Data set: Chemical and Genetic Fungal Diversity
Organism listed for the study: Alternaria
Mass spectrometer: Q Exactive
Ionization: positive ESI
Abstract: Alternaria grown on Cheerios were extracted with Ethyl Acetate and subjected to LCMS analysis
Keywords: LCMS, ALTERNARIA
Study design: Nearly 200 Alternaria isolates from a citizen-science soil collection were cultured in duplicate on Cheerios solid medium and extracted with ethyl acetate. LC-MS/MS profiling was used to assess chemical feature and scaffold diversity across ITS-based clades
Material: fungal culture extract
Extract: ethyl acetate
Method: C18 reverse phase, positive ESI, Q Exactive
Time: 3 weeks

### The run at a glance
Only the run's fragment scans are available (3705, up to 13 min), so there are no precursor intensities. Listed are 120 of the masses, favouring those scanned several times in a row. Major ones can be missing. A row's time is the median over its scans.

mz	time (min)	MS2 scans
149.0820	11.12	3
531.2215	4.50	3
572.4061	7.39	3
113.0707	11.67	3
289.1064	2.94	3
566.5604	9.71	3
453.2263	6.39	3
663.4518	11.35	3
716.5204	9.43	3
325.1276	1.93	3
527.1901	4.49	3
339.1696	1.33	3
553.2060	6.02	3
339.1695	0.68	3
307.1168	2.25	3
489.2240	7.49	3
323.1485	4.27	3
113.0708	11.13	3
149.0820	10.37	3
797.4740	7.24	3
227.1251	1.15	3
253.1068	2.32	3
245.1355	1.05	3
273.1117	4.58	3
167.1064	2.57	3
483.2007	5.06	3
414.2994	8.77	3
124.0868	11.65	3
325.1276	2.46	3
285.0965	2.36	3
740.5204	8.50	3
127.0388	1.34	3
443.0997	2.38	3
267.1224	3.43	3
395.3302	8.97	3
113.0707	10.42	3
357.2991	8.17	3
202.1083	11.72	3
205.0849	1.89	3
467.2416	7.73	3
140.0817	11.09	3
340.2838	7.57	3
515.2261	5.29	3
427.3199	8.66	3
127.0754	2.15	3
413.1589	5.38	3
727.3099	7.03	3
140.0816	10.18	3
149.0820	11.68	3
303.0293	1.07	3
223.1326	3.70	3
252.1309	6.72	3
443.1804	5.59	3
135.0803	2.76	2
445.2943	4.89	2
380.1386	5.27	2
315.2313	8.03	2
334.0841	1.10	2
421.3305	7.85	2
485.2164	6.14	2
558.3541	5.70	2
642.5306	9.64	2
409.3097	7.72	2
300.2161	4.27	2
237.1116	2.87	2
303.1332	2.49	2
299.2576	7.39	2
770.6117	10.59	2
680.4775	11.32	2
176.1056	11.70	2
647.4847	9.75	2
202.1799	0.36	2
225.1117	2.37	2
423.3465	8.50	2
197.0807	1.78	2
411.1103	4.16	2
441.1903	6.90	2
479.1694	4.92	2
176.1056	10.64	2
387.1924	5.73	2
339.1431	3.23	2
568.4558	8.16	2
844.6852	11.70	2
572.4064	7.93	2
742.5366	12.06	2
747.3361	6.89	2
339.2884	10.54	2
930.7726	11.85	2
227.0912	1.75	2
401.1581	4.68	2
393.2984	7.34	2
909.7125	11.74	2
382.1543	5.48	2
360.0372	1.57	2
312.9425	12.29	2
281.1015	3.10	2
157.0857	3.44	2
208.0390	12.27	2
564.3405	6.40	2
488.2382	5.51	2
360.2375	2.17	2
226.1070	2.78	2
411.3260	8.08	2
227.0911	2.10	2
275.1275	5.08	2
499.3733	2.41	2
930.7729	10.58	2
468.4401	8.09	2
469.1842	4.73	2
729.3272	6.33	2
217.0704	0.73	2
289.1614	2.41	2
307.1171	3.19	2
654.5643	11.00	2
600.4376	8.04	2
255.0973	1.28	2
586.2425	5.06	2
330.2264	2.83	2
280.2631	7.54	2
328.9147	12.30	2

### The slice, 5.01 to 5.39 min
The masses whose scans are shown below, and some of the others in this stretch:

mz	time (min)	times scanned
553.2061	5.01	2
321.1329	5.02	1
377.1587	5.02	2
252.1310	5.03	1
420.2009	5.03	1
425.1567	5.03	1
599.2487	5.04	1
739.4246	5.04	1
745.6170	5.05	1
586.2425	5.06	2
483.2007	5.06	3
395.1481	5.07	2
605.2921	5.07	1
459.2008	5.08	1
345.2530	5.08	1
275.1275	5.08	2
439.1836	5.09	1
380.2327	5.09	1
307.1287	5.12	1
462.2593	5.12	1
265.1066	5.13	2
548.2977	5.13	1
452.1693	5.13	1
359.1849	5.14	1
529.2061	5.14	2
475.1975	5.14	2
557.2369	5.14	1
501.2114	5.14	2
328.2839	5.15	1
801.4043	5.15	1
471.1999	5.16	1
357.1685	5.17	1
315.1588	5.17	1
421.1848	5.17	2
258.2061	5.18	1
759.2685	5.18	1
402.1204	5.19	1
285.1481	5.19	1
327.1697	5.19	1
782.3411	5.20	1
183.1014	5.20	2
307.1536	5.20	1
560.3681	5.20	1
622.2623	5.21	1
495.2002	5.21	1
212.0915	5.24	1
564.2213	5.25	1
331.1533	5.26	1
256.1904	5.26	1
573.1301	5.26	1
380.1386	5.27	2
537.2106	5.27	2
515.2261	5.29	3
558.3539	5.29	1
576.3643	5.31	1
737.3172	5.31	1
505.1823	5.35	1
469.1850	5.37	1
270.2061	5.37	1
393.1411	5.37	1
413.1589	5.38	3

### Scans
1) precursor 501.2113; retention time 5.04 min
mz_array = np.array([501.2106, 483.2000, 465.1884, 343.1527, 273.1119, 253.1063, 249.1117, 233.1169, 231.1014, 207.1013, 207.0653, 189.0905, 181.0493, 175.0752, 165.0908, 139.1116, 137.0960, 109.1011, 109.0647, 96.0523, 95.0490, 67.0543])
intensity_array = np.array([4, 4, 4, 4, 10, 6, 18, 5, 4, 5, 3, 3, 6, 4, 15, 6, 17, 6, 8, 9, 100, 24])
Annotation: Composition C27H33O9+; not identified further.
Peaks: 67.0543 C5H7+ | 95.0490 C6H7O+ | 109.0647 C7H9O+ | 109.1011 C8H13+ | 137.0960 C9H13O+ | 139.1116 C9H15O+ | 165.0908 C10H13O2+ | 175.0752 C11H11O2+ | 181.0493 C9H9O4+ | 207.1013 C12H15O3+ | 233.1169 C14H17O3+ | 249.1117 C14H17O4+ | 253.1063 C13H17O5+ | 273.1119 C16H17O4+ | 501.2106 C27H33O9+ (precursor)

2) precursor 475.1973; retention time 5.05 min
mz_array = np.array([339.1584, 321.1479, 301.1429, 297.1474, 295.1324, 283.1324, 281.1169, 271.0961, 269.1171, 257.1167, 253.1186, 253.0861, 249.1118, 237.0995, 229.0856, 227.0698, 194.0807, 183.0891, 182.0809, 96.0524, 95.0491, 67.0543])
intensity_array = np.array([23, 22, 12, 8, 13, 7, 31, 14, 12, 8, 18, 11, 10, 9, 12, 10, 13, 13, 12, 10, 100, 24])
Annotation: Low-mass fragments fit 95.0491 C6H7O+, 67.0543 C5H7+. Ranked ion formulas (unconfirmed): C26H27N4O5+, score 0.26.

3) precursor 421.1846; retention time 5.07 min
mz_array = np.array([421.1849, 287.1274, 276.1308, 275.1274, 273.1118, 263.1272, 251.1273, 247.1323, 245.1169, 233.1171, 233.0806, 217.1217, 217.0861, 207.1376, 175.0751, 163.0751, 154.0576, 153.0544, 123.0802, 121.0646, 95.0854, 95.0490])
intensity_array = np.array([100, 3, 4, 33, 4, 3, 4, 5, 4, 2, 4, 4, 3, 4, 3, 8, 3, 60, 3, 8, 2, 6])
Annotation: C22H29O8+; most likely C22H28O8 as [M+H]+. No structure assigned.
Chance of each structure for C22H28O8 [M+H]+: Emerone A, Cc1oc(=O)c2c(c1C)OC1(C)C(O)C(=O)C3(O)C(C)(C)C(=O)CC3(O)C(C)C1C2 0.14 | Aspertetranone C, Cc1oc(=O)c2c(c1C)OC1(C)C(C2)C(C)C2(O)CC(=O)C(C)(C)C(=O)C2(O)C1O 0.09 | not listed 0.77
Peaks: 95.0490 C6H7O+ | 95.0854 C7H11+ | 121.0646 C8H9O+ | 123.0802 C8H11O+ | 153.0544 C8H9O3+ | 163.0751 C10H11O2+ | 175.0751 C11H11O2+ | 207.1376 C13H19O2+ | 217.0861 C13H13O3+ | 217.1217 C14H17O2+ | 233.0806 C13H13O4+ | 245.1169 C15H17O3+ | 247.1323 C15H19O3+ | 251.1273 C14H19O4+ | 263.1272 C15H19O4+ | 273.1118 C16H17O4+ | 275.1274 C16H19O4+ | 287.1274 C17H19O4+ | 421.1849 C22H29O8+ (precursor)

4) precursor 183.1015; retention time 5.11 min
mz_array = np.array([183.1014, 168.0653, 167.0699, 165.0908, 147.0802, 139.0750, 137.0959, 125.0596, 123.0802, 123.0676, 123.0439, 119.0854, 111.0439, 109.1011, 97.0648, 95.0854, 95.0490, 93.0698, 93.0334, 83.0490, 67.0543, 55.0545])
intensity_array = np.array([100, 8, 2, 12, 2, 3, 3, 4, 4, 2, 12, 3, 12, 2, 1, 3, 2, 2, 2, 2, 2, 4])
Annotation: Composition C10H15O3+; not identified further.
Peaks: 55.0545 C4H7+ | 67.0543 C5H7+ | 83.0490 C5H7O+ | 93.0334 C6H5O+ loss of C4H10O2 | 93.0698 C7H9+ loss of C3H6O3 | 95.0490 C6H7O+ loss of C4H8O2 | 95.0854 C7H11+ loss of C3H4O3 | 97.0648 C6H9O+ loss of C4H6O2 | 109.1011 C8H13+ loss of C2H2O3 | 111.0439 C6H7O2+ loss of C4H8O | 119.0854 C9H11+ loss of CH2O2 + H2O | 123.0439 C7H7O2+ loss of C3H8O | 123.0802 C8H11O+ loss of C2H4O2 | 125.0596 C7H9O2+ loss of C3H6O | 137.0959 C9H13O+ loss of CH2O2 | 139.0750 C8H11O2+ loss of C2H4O | 147.0802 C10H11O+ loss of 2 H2O | 165.0908 C10H13O2+ loss of H2O | 167.0699 C9H11O3+ loss of CH4 | 183.1014 C10H15O3+ (precursor)

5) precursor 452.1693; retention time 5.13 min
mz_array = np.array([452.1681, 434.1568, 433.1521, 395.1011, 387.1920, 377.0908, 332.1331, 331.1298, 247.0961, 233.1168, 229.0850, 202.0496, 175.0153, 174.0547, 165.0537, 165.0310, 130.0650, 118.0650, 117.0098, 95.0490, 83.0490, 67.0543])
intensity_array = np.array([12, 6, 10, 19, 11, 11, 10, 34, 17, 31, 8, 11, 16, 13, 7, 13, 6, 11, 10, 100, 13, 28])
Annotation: Best ion formula, uncertain: C25H26NO7+.
Peaks: 67.0543 C5H7+ | 83.0490 C5H7O+ | 95.0490 C6H7O+ | 118.0650 C8H8N+ | 130.0650 C9H8N+ | 165.0537 C9H9O3+ | 174.0547 C10H8NO2+ | 202.0496 C11H8NO3+ | 229.0850 C14H13O3+ | 233.1168 C14H17O3+ | 247.0961 C14H15O4+ | 452.1681 C25H26NO7+ (precursor)

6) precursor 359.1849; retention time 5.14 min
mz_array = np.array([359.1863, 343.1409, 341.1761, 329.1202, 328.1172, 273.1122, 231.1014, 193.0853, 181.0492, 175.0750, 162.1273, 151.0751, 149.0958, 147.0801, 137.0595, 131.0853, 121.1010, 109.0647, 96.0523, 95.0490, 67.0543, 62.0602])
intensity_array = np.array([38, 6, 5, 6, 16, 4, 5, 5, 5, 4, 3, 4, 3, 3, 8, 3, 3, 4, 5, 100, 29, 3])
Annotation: Composition C21H27O5+; not identified further.
Peaks: 67.0543 C5H7+ | 95.0490 C6H7O+ | 109.0647 C7H9O+ | 137.0595 C8H9O2+ | 181.0492 C9H9O4+ | 193.0853 C11H13O3+ | 231.1014 C14H15O3+ | 359.1863 C21H27O5+ (precursor)

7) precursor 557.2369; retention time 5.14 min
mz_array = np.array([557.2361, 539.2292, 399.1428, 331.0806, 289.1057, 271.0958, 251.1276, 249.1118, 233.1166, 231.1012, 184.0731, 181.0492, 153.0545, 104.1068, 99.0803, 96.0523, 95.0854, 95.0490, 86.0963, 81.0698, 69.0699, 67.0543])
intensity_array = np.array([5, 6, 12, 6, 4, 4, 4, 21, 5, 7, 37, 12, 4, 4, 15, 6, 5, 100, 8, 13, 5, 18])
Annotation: The ion is best explained as C30H37O10+.
Peaks: 67.0543 C5H7+ | 69.0699 C5H9+ | 81.0698 C6H9+ | 95.0490 C6H7O+ | 95.0854 C7H11+ | 99.0803 C6H11O+ | 181.0492 C9H9O4+ | 231.1012 C14H15O3+ | 233.1166 C14H17O3+ | 249.1118 C14H17O4+ | 251.1276 C14H19O4+ | 271.0958 C16H15O4+ | 289.1057 C16H17O5+ | 331.0806 C17H15O7+ | 399.1428 C22H23O7+ | 557.2361 C30H37O10+ (precursor)

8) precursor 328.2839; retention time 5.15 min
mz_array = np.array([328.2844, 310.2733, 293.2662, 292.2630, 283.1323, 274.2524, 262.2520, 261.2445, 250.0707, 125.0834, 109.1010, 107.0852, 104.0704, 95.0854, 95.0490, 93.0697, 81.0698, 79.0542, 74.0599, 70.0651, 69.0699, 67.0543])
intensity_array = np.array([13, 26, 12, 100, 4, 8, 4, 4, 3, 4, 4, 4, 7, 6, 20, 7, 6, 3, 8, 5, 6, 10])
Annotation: C19H38NO3+; most likely C19H37NO3 as [M+H]+. No structure assigned.
Peaks: 67.0543 C5H7+ | 69.0699 C5H9+ | 70.0651 C4H8N+ | 74.0599 C3H8NO+ | 81.0698 C6H9+ | 93.0697 C7H9+ | 95.0490 C6H7O+ | 95.0854 C7H11+ | 104.0704 C4H10NO2+ | 109.1010 C8H13+ | 274.2524 C19H32N+ loss of 3 H2O | 292.2630 C19H34NO+ loss of 2 H2O | 310.2733 C19H36NO2+ loss of H2O | 328.2844 C19H38NO3+ (precursor)

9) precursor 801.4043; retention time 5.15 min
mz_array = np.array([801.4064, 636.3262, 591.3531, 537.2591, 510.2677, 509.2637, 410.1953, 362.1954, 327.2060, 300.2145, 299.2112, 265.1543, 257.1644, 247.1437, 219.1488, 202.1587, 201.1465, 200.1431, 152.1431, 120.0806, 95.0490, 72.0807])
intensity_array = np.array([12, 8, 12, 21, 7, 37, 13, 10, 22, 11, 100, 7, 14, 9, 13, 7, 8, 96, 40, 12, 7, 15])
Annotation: Low-mass fragments fit 152.1431 C10H18N+, 120.0806 C8H10N+, 95.0490 C6H7O+, 72.0807 C4H10N+.

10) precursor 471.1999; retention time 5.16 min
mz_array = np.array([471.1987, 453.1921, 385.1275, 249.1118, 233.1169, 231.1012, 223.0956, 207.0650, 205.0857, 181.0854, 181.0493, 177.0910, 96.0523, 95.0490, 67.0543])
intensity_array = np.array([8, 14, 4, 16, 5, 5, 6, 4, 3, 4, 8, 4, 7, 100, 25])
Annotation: Precursor ion composition C26H31O8+; no structure assigned.
Peaks: 67.0543 C5H7+ | 95.0490 C6H7O+ | 181.0493 C9H9O4+ | 181.0854 C10H13O3+ | 223.0956 C12H15O4+ | 231.1012 C14H15O3+ | 233.1169 C14H17O3+ | 249.1118 C14H17O4+ | 385.1275 C21H21O7+ loss of C5H10O | 471.1987 C26H31O8+ (precursor)

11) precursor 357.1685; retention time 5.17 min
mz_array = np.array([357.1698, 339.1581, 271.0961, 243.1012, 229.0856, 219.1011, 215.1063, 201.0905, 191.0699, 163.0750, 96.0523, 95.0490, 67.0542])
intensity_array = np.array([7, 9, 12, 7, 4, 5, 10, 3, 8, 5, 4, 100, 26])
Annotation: Composition C21H25O5+; not identified further.
Peaks: 67.0542 C5H7+ | 95.0490 C6H7O+ | 163.0750 C10H11O2+ | 191.0699 C11H11O3+ | 215.1063 C14H15O2+ | 219.1011 C13H15O3+ | 229.0856 C14H13O3+ | 243.1012 C15H15O3+ | 271.0961 C16H15O4+ loss of C5H10O | 339.1581 C21H23O4+ loss of H2O | 357.1698 C21H25O5+ (precursor)

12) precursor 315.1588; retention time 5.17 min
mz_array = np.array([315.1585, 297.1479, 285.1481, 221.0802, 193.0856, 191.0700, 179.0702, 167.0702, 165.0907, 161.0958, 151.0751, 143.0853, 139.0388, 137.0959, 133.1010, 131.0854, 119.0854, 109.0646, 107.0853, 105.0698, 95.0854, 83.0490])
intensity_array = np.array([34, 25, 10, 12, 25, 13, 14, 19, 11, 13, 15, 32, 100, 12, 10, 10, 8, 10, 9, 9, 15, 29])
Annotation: Composition C19H23O4+; not identified further.
Peaks: 83.0490 C5H7O+ | 95.0854 C7H11+ | 105.0698 C8H9+ | 107.0853 C8H11+ | 109.0646 C7H9O+ | 119.0854 C9H11+ | 131.0854 C10H11+ | 133.1010 C10H13+ | 137.0959 C9H13O+ | 139.0388 C7H7O3+ | 143.0853 C11H11+ | 151.0751 C9H11O2+ | 161.0958 C11H13O+ | 165.0907 C10H13O2+ | 167.0702 C9H11O3+ | 179.0702 C10H11O3+ | 191.0700 C11H11O3+ | 193.0856 C11H13O3+ | 221.0802 C12H13O4+ loss of C7H10 | 285.1481 C18H21O3+ loss of CH2O | 297.1479 C19H21O3+ loss of H2O | 315.1585 C19H23O4+ (precursor)

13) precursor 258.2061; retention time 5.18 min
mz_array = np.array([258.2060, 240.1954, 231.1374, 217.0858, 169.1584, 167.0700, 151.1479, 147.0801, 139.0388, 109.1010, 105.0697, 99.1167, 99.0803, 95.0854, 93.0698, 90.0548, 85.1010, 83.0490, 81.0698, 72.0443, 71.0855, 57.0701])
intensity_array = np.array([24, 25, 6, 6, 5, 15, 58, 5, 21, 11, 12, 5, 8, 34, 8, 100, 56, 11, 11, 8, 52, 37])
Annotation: C14H28NO3+; most likely C14H27NO3 as [M+H]+. No structure assigned.
Peaks: 57.0701 C4H9+ | 71.0855 C5H11+ | 72.0443 C3H6NO+ | 81.0698 C6H9+ | 83.0490 C5H7O+ | 85.1010 C6H13+ | 90.0548 C3H8NO2+ | 93.0698 C7H9+ | 95.0854 C7H11+ | 99.0803 C6H11O+ | 99.1167 C7H15+ | 105.0697 C8H9+ | 109.1010 C8H13+ | 151.1479 C11H19+ | 169.1584 C11H21O+ loss of C3H7NO2 | 240.1954 C14H26NO2+ loss of H2O | 258.2060 C14H28NO3+ (precursor)

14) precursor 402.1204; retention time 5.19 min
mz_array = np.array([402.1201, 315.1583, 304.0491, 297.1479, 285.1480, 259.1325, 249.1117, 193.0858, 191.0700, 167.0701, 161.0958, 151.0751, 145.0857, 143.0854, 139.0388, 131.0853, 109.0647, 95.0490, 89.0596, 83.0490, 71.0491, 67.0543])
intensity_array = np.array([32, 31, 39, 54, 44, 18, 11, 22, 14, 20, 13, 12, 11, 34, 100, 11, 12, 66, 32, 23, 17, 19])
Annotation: [M+Na]+ of C24H17N3O2, probably Benzomalvin B, CN1C(=O)c2ccccc2-n2c(nc3ccccc3c2=O)C1=Cc1ccccc1. Another ion of the same compound would help confirm this.
Peaks: 67.0543 C5H7+ | 71.0491 C4H7O+ | 83.0490 C5H7O+ | 95.0490 C6H7O+ | 109.0647 C7H9O+ | 131.0853 C10H11+ | 139.0388 C8H6NNa+• | 143.0854 C11H11+ | 167.0701 C10H10NNa+• | 191.0700 C12H10NNa+• | 402.1201 C24H17N3NaO2+ (precursor)

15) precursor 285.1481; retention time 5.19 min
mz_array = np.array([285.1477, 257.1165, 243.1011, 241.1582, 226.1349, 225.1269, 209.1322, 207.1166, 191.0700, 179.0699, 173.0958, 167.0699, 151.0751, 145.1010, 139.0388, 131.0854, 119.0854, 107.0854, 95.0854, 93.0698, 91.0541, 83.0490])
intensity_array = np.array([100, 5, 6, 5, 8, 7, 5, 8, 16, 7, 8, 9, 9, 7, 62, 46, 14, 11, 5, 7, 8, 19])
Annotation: Composition C18H21O3+; not identified further.
Peaks: 83.0490 C5H7O+ | 91.0541 C7H7+ | 93.0698 C7H9+ | 95.0854 C7H11+ | 107.0854 C8H11+ | 119.0854 C9H11+ | 131.0854 C10H11+ | 139.0388 C7H7O3+ | 145.1010 C11H13+ | 151.0751 C9H11O2+ | 167.0699 C9H11O3+ | 173.0958 C12H13O+ | 179.0699 C10H11O3+ | 191.0700 C11H11O3+ loss of C7H10 | 207.1166 C16H15+ loss of C2H6O3 | 209.1322 C16H17+ loss of C2H4O3 | 225.1269 C16H17O+ loss of C2H4O2 | 226.1349 C16H18O+• | 241.1582 C17H21O+ loss of CO2 | 243.1011 C15H15O3+ loss of C3H6 | 257.1165 C16H17O3+ loss of C2H4 | 285.1477 C18H21O3+ (precursor)

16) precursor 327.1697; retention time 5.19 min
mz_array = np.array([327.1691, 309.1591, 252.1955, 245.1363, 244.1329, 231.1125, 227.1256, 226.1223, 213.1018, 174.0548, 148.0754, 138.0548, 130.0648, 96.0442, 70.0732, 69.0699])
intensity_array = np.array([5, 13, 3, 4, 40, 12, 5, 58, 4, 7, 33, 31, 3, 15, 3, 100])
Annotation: C19H23N2O3+; most likely C19H22N2O3 as [M+H]+. No structure assigned.
Peaks: 69.0699 C5H9+ | 96.0442 C5H6NO+ | 138.0548 C7H8NO2+ | 148.0754 C9H10NO+ | 174.0548 C10H8NO2+ | 213.1018 C13H13N2O+ | 226.1223 C15H16NO+ | 231.1125 C13H15N2O2+ loss of C6H8O | 244.1329 C15H18NO2+ loss of C4H5NO | 309.1591 C19H21N2O2+ loss of H2O | 327.1691 C19H23N2O3+ (precursor)

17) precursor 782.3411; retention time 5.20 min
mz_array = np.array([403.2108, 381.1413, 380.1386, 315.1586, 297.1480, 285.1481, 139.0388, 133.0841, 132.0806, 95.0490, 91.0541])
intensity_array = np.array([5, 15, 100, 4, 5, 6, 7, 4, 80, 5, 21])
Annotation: Low-mass fragments fit 139.0388 C7H7O3+, 132.0806 C9H10N+, 91.0541 C7H7+.

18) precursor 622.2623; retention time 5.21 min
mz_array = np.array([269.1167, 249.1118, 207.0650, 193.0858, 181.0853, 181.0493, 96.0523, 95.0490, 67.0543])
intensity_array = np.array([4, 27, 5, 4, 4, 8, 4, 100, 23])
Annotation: Low-mass fragments fit 95.0490 C6H7O+, 67.0543 C5H7+. Ranked ion formulas (unconfirmed): C34H40NO10+, score 0.08.

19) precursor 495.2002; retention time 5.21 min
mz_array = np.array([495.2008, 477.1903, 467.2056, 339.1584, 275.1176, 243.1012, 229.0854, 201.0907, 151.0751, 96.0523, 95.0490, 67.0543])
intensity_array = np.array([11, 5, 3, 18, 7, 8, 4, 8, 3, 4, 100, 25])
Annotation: Composition C28H31O8+; not identified further.
Chance of each structure: Bisvertinolone, CC=CC=CC(=O)C1=C(O)C2(C)C3C(C(=O)C=CC=CC)=C(O)C(C)=C(O)C3(C)OC2(O)C(C)(O)C1=O as [M+H-H2O]+ 0.09 | CC=CC=CC(=O)C12C(=O)C(C)=C(O)C(C)(O)C1C1C(=C(O)C=CC=CC)C(=O)C2(C)C(=O)C12CO2 as [M+H]+ (in silico) 0.07 | not listed 0.84
Peaks: 67.0543 C5H7+ | 95.0490 C6H7O+ | 201.0907 C13H13O2+ | 243.1012 C15H15O3+ | 339.1584 C21H23O4+ | 477.1903 C28H29O7+ loss of H2O | 495.2008 C28H31O8+ (precursor)

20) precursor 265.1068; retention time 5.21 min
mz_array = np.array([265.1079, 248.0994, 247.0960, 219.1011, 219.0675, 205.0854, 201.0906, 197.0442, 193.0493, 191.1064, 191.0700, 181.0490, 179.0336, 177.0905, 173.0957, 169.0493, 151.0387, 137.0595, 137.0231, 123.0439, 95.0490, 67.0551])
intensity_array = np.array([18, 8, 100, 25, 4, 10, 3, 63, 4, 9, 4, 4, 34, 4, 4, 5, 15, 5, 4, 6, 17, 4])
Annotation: Composition C14H17O5+; not identified further.
Peaks: 95.0490 C6H7O+ | 123.0439 C7H7O2+ | 137.0231 C7H5O3+ | 137.0595 C8H9O2+ | 151.0387 C8H7O3+ | 169.0493 C8H9O4+ loss of C6H8O | 173.0957 C12H13O+ loss of C2H4O4 | 179.0336 C9H7O4+ loss of C5H10O | 191.0700 C11H11O3+ loss of C3H6O2 | 191.1064 C12H15O2+ loss of C2H2O3 | 193.0493 C10H9O4+ loss of C4H8O | 197.0442 C9H9O5+ loss of C5H8 | 205.0854 C12H13O3+ loss of C2H4O2 | 219.1011 C13H15O3+ loss of CH2O2 | 247.0960 C14H15O4+ loss of H2O | 265.1079 C14H17O5+ (precursor)

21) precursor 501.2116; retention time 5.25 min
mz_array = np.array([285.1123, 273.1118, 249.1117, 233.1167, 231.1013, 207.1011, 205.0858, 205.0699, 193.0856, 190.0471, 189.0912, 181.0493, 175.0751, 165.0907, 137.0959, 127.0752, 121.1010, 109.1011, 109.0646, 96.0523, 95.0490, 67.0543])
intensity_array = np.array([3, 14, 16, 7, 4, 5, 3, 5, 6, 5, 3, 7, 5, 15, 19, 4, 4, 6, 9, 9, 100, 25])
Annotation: Composition C27H33O9+; not identified further.
Peaks: 67.0543 C5H7+ | 95.0490 C6H7O+ | 109.0646 C7H9O+ | 109.1011 C8H13+ | 121.1010 C9H13+ | 137.0959 C9H13O+ | 165.0907 C10H13O2+ | 175.0751 C11H11O2+ | 181.0493 C9H9O4+ | 193.0856 C11H13O3+ | 205.0699 C8H13O6+ | 207.1011 C12H15O3+ | 231.1013 C14H15O3+ | 233.1167 C14H17O3+ | 249.1117 C14H17O4+ | 273.1118 C16H17O4+

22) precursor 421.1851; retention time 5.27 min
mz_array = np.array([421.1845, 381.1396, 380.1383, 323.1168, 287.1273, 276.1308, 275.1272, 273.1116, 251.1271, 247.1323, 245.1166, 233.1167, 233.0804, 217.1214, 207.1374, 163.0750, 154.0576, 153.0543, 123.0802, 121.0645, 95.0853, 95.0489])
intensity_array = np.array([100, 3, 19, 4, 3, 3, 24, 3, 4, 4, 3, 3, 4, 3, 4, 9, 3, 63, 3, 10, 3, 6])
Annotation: C22H29O8+; most likely C22H28O8 as [M+H]+. No structure assigned.
Chance of each structure for C22H28O8 [M+H]+: Emerone A, Cc1oc(=O)c2c(c1C)OC1(C)C(O)C(=O)C3(O)C(C)(C)C(=O)CC3(O)C(C)C1C2 0.14 | Aspertetranone C, Cc1oc(=O)c2c(c1C)OC1(C)C(C2)C(C)C2(O)CC(=O)C(C)(C)C(=O)C2(O)C1O 0.09 | not listed 0.77
Peaks: 95.0489 C6H7O+ | 95.0853 C7H11+ | 121.0645 C8H9O+ | 123.0802 C8H11O+ | 153.0543 C8H9O3+ | 163.0750 C10H11O2+ | 207.1374 C13H19O2+ | 217.1214 C14H17O2+ | 233.0804 C13H13O4+ | 233.1167 C14H17O3+ | 245.1166 C15H17O3+ | 247.1323 C15H19O3+ | 251.1271 C14H19O4+ | 273.1116 C16H17O4+ | 275.1272 C16H19O4+ | 287.1273 C17H19O4+ | 421.1845 C22H29O8+ (precursor)

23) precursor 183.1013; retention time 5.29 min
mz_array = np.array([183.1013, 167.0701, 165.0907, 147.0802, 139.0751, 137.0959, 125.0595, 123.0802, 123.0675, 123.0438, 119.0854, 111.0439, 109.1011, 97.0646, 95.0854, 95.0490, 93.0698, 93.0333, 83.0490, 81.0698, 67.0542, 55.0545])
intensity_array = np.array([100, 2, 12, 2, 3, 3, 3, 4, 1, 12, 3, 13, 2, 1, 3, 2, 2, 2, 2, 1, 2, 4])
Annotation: Composition C10H15O3+; not identified further.
Peaks: 55.0545 C4H7+ | 67.0542 C5H7+ | 81.0698 C6H9+ | 83.0490 C5H7O+ | 93.0333 C6H5O+ loss of C4H10O2 | 93.0698 C7H9+ loss of C3H6O3 | 95.0490 C6H7O+ loss of C4H8O2 | 95.0854 C7H11+ loss of C3H4O3 | 97.0646 C6H9O+ loss of C4H6O2 | 109.1011 C8H13+ loss of C2H2O3 | 111.0439 C6H7O2+ loss of C4H8O | 119.0854 C9H11+ loss of CH2O2 + H2O | 123.0438 C7H7O2+ loss of C3H8O | 123.0802 C8H11O+ loss of C2H4O2 | 125.0595 C7H9O2+ loss of C3H6O | 137.0959 C9H13O+ loss of CH2O2 | 139.0751 C8H11O2+ loss of C2H4O | 147.0802 C10H11O+ loss of 2 H2O | 165.0907 C10H13O2+ loss of H2O | 167.0701 C9H11O3+ loss of CH4 | 183.1013 C10H15O3+ (precursor)

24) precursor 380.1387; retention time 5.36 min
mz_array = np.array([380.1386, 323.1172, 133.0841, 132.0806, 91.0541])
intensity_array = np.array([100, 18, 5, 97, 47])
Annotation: Appears at about the same time as scan 14, and together they fit one molecule, C24H17N3O2, as [M+Na]+ there and [M+H]+ here. [M+H]+ of C24H17N3O2, probably Benzomalvin B, CN1C(=O)c2ccccc2-n2c(nc3ccccc3c2=O)C1=Cc1ccccc1. Class: Pyrimidodiazepines.
Chance of each structure for C24H17N3O2 [M+H]+: Benzomalvin B, CN1C(=O)c2ccccc2-n2c(nc3ccccc3c2=O)C1=Cc1ccccc1 0.73 | not listed 0.27
Peaks: 91.0541 C7H7+ benzyl/tropylium | 132.0806 C9H10N+ | 323.1172 C22H15N2O+ loss of C2H3NO | 380.1386 C24H18N3O2+ (precursor)

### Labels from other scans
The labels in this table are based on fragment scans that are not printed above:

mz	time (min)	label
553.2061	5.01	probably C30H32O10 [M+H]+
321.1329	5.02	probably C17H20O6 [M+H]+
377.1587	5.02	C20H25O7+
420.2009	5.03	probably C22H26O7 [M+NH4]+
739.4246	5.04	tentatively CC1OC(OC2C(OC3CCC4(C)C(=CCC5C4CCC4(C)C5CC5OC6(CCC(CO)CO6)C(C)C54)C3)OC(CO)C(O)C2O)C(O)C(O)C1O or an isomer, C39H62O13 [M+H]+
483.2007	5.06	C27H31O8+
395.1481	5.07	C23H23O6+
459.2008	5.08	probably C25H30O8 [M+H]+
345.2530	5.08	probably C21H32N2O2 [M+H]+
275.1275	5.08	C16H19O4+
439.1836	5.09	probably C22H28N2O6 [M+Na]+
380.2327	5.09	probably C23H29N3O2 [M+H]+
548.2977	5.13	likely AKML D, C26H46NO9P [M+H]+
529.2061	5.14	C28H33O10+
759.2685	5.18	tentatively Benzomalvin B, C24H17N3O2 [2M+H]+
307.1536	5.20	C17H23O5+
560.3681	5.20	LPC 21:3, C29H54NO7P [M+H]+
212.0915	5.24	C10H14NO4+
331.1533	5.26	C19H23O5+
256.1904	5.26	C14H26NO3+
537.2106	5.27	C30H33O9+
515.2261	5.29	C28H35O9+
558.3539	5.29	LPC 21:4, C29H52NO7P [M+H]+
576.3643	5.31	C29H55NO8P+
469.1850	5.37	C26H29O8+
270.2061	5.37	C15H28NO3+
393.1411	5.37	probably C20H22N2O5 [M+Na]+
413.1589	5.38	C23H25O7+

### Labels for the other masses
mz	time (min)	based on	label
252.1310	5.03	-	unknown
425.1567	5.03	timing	probably [M+Na]+ of the molecule that gives 420.2009 (C22H26O7)
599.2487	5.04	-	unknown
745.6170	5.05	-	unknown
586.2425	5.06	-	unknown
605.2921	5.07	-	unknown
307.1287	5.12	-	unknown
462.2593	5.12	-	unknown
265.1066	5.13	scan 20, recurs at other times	C14H17O5+ (perhaps background, or a peak's tail)
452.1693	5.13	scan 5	tentatively C25H26NO7+
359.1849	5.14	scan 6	C21H27O5+
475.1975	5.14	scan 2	unknown
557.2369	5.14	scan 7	C30H37O10+
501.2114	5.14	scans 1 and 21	C27H33O9+
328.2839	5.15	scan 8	probably C19H37NO3 [M+H]+
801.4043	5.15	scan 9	unknown
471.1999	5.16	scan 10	C26H31O8+
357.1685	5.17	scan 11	C21H25O5+
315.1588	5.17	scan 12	C19H23O4+
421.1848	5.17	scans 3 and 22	probably C22H28O8 [M+H]+
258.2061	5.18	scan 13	probably C14H27NO3 [M+H]+
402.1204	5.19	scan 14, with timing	probably [M+Na]+ of the molecule that gives 380.1386 (likely Benzomalvin B)
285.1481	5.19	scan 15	C18H21O3+
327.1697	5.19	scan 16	probably C19H22N2O3 [M+H]+
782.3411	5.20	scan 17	unknown
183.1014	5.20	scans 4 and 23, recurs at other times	C10H15O3+ (perhaps background, or a peak's tail)
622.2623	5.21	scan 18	unknown
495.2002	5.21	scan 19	C28H31O8+
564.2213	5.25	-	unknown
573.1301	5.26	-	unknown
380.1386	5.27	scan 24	likely Benzomalvin B, C24H17N3O2 [M+H]+
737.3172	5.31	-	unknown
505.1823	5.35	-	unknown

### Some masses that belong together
- At 5.03 min, 2 masses probably come from one molecule, C22H26O7: 420.2009 [M+NH4]+ and 425.1567 [M+Na]+.
- At 5.27 min, 2 masses probably come from one molecule, likely Benzomalvin B (C24H17N3O2): 380.1386 [M+H]+ and 402.1204 [M+Na]+.